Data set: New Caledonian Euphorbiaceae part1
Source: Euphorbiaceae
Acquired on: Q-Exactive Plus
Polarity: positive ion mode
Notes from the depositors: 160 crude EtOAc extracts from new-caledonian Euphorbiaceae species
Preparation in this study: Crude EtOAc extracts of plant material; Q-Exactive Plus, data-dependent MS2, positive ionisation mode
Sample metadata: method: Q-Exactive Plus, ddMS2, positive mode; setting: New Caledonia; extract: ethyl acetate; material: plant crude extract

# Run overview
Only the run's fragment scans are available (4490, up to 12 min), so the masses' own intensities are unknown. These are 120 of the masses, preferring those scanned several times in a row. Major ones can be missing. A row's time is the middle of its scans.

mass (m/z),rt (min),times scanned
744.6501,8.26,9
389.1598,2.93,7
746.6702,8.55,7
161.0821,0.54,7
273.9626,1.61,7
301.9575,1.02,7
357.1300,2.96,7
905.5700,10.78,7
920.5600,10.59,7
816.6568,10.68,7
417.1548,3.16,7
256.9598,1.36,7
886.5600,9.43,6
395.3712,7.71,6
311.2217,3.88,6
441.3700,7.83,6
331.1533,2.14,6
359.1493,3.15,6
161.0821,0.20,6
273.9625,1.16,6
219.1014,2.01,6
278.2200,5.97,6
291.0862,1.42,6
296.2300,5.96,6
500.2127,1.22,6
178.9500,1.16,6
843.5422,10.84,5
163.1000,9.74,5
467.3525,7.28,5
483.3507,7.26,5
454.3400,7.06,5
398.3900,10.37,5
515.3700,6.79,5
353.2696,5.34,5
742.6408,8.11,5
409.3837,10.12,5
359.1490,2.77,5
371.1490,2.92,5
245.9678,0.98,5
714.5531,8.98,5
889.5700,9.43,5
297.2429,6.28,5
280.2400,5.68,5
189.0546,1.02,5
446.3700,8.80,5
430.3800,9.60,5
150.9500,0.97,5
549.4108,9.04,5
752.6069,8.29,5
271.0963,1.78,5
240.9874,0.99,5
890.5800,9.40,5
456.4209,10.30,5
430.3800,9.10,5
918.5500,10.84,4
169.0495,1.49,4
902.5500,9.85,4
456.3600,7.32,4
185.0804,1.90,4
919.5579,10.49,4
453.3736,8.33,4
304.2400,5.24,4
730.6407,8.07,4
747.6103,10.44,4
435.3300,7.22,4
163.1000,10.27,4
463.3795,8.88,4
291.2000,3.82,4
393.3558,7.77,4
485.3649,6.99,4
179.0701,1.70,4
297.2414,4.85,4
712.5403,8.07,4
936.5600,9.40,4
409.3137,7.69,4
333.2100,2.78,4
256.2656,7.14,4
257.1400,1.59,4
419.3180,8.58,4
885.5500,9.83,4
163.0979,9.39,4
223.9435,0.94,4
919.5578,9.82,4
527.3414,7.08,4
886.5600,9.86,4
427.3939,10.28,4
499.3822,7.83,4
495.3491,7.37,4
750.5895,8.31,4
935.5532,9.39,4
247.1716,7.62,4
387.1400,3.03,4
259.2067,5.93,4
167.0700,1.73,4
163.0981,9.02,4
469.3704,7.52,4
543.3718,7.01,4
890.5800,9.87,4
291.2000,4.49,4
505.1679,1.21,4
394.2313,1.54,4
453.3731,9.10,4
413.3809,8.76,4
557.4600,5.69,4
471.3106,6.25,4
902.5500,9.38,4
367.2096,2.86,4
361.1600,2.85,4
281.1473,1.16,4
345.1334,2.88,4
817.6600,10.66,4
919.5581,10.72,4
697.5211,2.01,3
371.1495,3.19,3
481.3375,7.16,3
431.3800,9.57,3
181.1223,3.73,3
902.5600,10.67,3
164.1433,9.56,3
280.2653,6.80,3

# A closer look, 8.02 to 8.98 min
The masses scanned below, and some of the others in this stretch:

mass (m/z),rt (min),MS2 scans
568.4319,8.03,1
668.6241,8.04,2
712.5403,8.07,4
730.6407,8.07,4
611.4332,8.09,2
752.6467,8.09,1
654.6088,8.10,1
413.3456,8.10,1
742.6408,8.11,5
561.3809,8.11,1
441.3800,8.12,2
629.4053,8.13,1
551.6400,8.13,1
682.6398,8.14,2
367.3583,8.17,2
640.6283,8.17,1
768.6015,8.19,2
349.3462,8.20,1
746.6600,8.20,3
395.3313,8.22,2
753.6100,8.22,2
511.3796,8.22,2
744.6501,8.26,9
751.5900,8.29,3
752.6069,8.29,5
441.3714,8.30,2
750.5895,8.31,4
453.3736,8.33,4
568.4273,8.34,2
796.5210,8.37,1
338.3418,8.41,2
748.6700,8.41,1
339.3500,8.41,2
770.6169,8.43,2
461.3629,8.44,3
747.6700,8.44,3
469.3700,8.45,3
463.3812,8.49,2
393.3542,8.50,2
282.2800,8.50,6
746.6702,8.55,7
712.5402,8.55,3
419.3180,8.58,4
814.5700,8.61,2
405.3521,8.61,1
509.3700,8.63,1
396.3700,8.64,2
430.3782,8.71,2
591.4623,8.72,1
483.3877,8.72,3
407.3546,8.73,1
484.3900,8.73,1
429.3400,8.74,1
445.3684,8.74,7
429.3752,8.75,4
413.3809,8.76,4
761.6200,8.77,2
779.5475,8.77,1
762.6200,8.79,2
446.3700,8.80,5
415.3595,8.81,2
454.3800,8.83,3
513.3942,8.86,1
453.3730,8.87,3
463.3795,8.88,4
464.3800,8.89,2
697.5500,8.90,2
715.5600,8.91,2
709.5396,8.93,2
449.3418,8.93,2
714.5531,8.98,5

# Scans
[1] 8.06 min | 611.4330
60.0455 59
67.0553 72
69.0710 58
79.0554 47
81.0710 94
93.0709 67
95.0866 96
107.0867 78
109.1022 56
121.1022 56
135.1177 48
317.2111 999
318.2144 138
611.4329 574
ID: Small ions: 109.1022 C8H13+, 107.0867 C8H11+, 95.0866 C7H11+, 93.0709 C7H9+, 81.0710 C6H9+, 69.0710 C5H9+, 67.0553 C5H7+, 60.0455 C2H6NO+.

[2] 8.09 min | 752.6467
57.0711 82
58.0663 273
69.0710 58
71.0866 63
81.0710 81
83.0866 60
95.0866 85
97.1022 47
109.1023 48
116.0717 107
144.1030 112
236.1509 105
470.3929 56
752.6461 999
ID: Small ions: 116.0717 C5H10NO2+, 109.1023 C8H13+, 97.1022 C7H13+, 95.0866 C7H11+, 83.0866 C6H11+, 81.0710 C6H9+, 71.0866 C5H11+, 69.0710 C5H9+, 58.0663 C3H8N+, 57.0711 C4H9+.

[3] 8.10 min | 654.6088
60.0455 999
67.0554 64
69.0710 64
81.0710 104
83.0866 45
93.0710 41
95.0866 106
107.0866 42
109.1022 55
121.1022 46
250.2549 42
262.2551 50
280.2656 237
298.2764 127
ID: Small ions: 109.1022 C8H13+, 95.0866 C7H11+, 81.0710 C6H9+, 69.0710 C5H9+, 67.0554 C5H7+, 60.0455 C2H6NO+.

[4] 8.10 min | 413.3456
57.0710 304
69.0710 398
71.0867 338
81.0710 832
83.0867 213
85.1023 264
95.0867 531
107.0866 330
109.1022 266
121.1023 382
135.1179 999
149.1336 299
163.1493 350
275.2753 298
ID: Small ions: 163.1493 C12H19+, 149.1336 C11H17+, 109.1022 C8H13+, 107.0866 C8H11+, 95.0867 C7H11+, 85.1023 C6H13+, 83.0867 C6H11+, 81.0710 C6H9+, 71.0867 C5H11+, 69.0710 C5H9+, 57.0710 C4H9+.

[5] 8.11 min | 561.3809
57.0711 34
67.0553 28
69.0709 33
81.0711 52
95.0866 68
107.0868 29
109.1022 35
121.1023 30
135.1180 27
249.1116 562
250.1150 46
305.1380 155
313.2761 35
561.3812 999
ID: Small ions: 109.1022 C8H13+, 107.0868 C8H11+, 95.0866 C7H11+, 81.0711 C6H9+, 69.0709 C5H9+, 57.0711 C4H9+.

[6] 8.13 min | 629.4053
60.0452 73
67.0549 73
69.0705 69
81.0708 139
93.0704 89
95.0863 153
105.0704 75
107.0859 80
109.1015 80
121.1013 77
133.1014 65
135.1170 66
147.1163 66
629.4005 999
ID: Small ions: 109.1015 C8H13+, 107.0859 C8H11+, 105.0704 C8H9+, 95.0863 C7H11+, 93.0704 C7H9+, 81.0708 C6H9+, 69.0705 C5H9+, 67.0549 C5H7+, 60.0452 C2H6NO+.

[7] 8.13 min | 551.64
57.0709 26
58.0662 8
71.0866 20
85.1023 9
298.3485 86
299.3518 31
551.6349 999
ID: Small ions: 85.1023 C6H13+, 71.0866 C5H11+, 58.0662 C3H8N+, 57.0709 C4H9+.

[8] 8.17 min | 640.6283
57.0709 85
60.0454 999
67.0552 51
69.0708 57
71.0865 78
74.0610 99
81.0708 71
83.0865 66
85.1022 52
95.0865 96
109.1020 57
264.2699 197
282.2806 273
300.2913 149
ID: Small ions: 109.1020 C8H13+, 95.0865 C7H11+, 85.1022 C6H13+, 83.0865 C6H11+, 81.0708 C6H9+, 74.0610 C3H8NO+, 71.0865 C5H11+, 69.0708 C5H9+, 67.0552 C5H7+, 60.0454 C2H6NO+, 57.0709 C4H9+.

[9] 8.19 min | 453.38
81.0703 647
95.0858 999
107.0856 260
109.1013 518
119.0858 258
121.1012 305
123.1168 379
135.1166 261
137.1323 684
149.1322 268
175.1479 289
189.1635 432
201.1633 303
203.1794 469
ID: Small ions: 119.0858 C9H11+, 109.1013 C8H13+, 107.0856 C8H11+, 95.0858 C7H11+, 81.0703 C6H9+.

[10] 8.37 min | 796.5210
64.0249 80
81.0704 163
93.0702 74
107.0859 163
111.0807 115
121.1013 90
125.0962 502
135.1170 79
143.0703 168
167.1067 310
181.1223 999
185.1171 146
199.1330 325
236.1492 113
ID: C43H70O12, [M+NH4]+: Trinactin or an isomer (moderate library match). C(C)C1CC2CCC(O2)C(C)C(=O)OC(C)CC2CCC(O2)C(C)C(=O)OC(CC)CC2CCC(O2)C(C)C(=O)OC(CC)CC2CCC(O2)C(C)C(=O)O1. Compound class: Phenylpropanoids and polyketides > Macrolides and analogues.
Assigned peaks: 199.1330 C11H19O3+ | 185.1171 C10H17O3+ | 181.1223 C11H17O2+ | 167.1067 C10H15O2+ | 143.0703 C7H11O3+ | 125.0962 C8H13O+ | 111.0807 C7H11O+ | 107.0859 C8H11+ | 93.0702 C7H9+ | 81.0704 C6H9+

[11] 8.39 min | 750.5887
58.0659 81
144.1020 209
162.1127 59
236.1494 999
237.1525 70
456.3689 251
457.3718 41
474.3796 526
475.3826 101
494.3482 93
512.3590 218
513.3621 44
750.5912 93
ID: Small ions: 58.0659 C3H8N+.

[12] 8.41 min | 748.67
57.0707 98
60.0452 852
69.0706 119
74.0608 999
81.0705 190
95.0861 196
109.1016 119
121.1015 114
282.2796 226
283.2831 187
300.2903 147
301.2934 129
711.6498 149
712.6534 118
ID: Small ions: 109.1016 C8H13+, 95.0861 C7H11+, 81.0705 C6H9+, 74.0608 C3H8NO+, 69.0706 C5H9+, 60.0452 C2H6NO+, 57.0707 C4H9+.

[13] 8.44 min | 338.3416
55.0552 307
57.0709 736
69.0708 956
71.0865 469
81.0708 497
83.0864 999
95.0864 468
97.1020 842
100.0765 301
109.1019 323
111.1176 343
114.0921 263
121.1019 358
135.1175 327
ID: [M+H]+ of FA 22:1 amide, C22H43NO; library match, given at the level the spectrum supports. Compound class: fatty acid amide.
Assigned peaks: 114.0921 C6H12NO+ | 111.1176 C8H15+ | 109.1019 C8H13+ | 100.0765 C5H10NO+ | 97.1020 C7H13+ | 95.0864 C7H11+ | 83.0864 C6H11+ | 81.0708 C6H9+ | 71.0865 C5H11+ | 69.0708 C5H9+ | 57.0709 C4H9+ | 55.0552 C4H7+

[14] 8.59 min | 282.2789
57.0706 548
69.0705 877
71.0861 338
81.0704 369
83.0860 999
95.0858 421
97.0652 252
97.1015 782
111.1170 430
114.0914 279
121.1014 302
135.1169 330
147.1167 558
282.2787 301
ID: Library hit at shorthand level: FA 18:1 amide | C18H35NO | [M+H]+. Class: fatty acid amide.
Assigned peaks: 282.2787 C18H36NO+ (precursor) | 114.0914 C6H12NO+ | 111.1170 C8H15+ | 97.1015 C7H13+ | 97.0652 C6H9O+ | 95.0858 C7H11+ | 83.0860 C6H11+ | 81.0704 C6H9+ | 71.0861 C5H11+ | 69.0705 C5H9+ | 57.0706 C4H9+

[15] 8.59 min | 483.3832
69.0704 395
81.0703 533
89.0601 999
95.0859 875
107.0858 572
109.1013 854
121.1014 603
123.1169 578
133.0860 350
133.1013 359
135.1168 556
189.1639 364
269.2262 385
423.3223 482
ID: Ion C32H51O3+; neutral C32H50O3, RDBE 8; structure open.
Assigned peaks: 269.2262 C20H29+ | 189.1639 C14H21+ | 109.1013 C8H13+ | 107.0858 C8H11+ | 95.0859 C7H11+ | 81.0703 C6H9+ | 69.0704 C5H9+

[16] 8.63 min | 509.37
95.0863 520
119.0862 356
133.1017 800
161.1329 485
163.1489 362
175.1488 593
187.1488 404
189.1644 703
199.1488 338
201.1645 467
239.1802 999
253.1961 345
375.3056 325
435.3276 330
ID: Small ions: 163.1489 C12H19+, 161.1329 C12H17+, 119.0862 C9H11+, 95.0863 C7H11+.

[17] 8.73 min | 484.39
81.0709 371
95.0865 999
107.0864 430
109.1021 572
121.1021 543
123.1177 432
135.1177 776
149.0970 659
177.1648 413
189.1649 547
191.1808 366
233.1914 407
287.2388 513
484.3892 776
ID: Best ion formula, uncertain: C32H51O3+. The selected precursor is its M+1 isotope peak.

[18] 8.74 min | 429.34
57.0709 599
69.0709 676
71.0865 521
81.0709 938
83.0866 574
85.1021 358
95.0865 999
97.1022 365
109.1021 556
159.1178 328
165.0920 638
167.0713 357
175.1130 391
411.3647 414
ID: Level 3: C28H44O3 | [M+H]+ | Ergosterol peroxide or isomer | C12(C)CCC3C4(C=CC5(CC(O)CCC35C)OO4)C1CCC2C(C)C=CC(C)C(C)C. Belongs to Steroids and steroid derivatives.
Assigned peaks: 175.1130 C12H15O+ | 109.1021 C8H13+ | 97.1022 C7H13+ | 95.0865 C7H11+ | 83.0866 C6H11+ | 81.0709 C6H9+ | 71.0865 C5H11+ | 69.0709 C5H9+ | 57.0709 C4H9+

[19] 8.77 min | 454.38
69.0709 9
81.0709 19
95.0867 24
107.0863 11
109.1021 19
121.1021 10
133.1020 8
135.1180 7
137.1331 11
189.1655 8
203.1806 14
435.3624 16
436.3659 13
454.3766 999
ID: Best ion formula, uncertain: C31H49O2+. The selected precursor is its M+1 isotope peak.

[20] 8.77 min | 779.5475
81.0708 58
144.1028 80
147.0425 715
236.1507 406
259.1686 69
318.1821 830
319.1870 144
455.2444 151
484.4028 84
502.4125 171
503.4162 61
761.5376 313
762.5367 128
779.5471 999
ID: Small ions: 81.0708 C6H9+.

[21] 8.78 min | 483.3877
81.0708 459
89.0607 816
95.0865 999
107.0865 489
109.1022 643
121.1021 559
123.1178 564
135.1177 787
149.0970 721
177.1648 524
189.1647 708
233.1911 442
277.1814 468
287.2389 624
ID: Small ions: 109.1022 C8H13+, 107.0865 C8H11+, 95.0865 C7H11+, 89.0607 C4H9O2+, 81.0708 C6H9+.

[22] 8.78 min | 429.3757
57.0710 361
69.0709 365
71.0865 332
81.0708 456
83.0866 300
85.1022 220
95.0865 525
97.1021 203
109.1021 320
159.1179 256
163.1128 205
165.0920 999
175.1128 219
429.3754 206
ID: Small ions: 109.1021 C8H13+, 97.1021 C7H13+, 95.0865 C7H11+, 85.1022 C6H13+, 83.0866 C6H11+, 81.0708 C6H9+, 71.0865 C5H11+, 69.0709 C5H9+, 57.0710 C4H9+.

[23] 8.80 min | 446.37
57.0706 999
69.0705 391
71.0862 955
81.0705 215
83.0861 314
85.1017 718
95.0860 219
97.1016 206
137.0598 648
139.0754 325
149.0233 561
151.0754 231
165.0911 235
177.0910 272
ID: Comes out with scan 18, and together they fit one molecule, C28H44O3, as [M+H]+ there and [M+NH4]+ here. From this scan alone: Best ion formula, uncertain: C29H49O3+. The selected precursor is its M+1 isotope peak.

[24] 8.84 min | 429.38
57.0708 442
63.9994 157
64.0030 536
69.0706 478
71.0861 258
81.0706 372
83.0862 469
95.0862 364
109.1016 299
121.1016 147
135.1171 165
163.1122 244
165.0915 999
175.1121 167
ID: Small ions: 109.1016 C8H13+, 95.0862 C7H11+, 83.0862 C6H11+, 81.0706 C6H9+, 71.0861 C5H11+, 69.0706 C5H9+, 57.0708 C4H9+.

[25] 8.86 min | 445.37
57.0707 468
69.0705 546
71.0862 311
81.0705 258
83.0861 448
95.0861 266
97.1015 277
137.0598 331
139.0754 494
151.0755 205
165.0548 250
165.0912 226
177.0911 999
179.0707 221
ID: Small ions: 97.1015 C7H13+, 95.0861 C7H11+, 83.0861 C6H11+, 81.0705 C6H9+, 71.0862 C5H11+, 69.0705 C5H9+, 57.0707 C4H9+.

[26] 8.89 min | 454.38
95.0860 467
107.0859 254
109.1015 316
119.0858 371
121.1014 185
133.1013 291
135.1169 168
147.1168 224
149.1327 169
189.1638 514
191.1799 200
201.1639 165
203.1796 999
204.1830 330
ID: Best ion formula, uncertain: C31H49O2+. The selected precursor is its M+1 isotope peak.

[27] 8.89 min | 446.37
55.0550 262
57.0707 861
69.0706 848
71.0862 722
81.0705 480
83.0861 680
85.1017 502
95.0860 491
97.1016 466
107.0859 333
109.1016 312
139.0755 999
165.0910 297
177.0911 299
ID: Appears at about the same time as scan 18, and together they fit one molecule, C28H44O3, as [M+H]+ there and [M+NH4]+ here. From this scan alone: Best ion formula, uncertain: C29H49O3+. The selected precursor is its M+1 isotope peak.

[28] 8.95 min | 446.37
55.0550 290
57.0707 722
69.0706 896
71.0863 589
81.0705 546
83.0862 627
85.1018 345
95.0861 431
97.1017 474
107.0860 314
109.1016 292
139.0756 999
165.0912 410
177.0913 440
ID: This mass peaks at the same time as that of scan 18, and together they fit one molecule, C28H44O3, as [M+H]+ there and [M+NH4]+ here. From this scan alone: Best ion formula, uncertain: C29H49O3+. The selected precursor is its M+1 isotope peak.

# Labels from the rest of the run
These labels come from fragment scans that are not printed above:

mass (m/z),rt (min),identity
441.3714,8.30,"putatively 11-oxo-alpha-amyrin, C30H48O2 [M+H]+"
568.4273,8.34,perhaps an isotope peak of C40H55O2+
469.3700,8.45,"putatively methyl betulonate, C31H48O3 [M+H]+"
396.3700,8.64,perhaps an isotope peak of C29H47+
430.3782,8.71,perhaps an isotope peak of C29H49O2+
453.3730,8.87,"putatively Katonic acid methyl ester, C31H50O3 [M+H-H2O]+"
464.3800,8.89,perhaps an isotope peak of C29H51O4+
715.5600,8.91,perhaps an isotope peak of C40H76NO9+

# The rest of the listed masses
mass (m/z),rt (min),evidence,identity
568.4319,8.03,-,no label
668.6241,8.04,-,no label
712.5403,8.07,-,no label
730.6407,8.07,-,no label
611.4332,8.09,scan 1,no label
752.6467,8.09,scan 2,no label
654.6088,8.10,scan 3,no label
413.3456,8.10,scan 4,no label
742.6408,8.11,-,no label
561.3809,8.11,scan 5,no label
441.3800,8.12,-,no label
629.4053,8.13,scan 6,no label
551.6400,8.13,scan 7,no label
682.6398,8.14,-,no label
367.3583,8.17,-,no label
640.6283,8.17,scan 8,no label
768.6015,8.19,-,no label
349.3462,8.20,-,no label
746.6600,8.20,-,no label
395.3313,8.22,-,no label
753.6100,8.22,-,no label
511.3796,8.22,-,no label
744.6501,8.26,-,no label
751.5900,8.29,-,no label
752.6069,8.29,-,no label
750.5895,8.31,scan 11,no label
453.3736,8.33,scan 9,no label
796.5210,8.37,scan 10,"tentatively Trinactin or an isomer, C43H70O12 [M+NH4]+"
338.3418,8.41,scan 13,"putatively FA 22:1 amide, C22H43NO [M+H]+, usually a lab contaminant"
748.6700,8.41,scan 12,no label
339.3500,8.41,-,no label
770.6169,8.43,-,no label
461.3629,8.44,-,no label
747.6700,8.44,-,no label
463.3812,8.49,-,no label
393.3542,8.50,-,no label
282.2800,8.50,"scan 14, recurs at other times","putatively FA 18:1 amide, C18H35NO [M+H]+, usually a lab contaminant (perhaps background, or a peak's tail)"
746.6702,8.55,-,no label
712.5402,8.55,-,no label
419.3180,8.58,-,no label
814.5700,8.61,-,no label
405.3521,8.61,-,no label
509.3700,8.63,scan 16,no label
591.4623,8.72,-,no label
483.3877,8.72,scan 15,C32H51O3+
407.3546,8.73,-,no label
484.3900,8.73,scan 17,perhaps an isotope peak of C32H51O3+
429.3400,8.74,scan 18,"tentatively Ergosterol peroxide or an isomer, C28H44O3 [M+H]+"
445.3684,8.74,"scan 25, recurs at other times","no label (perhaps background, or a peak's tail)"
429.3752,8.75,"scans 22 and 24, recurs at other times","no label (perhaps background, or a peak's tail)"
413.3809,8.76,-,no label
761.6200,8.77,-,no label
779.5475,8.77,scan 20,no label
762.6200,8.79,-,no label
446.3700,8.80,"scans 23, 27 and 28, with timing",probably [M+NH4]+ of the molecule that gives 429.3400 (tentatively Ergosterol peroxide or an isomer)
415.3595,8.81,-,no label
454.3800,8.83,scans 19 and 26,perhaps an isotope peak of C31H49O2+
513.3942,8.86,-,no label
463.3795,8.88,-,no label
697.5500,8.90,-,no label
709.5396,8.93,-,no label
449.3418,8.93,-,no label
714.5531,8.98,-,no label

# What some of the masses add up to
- At 8.74 min, 2 masses probably come from one molecule, tentatively Ergosterol peroxide or an isomer (C28H44O3): 429.3400 [M+H]+ and 446.3700 [M+NH4]+.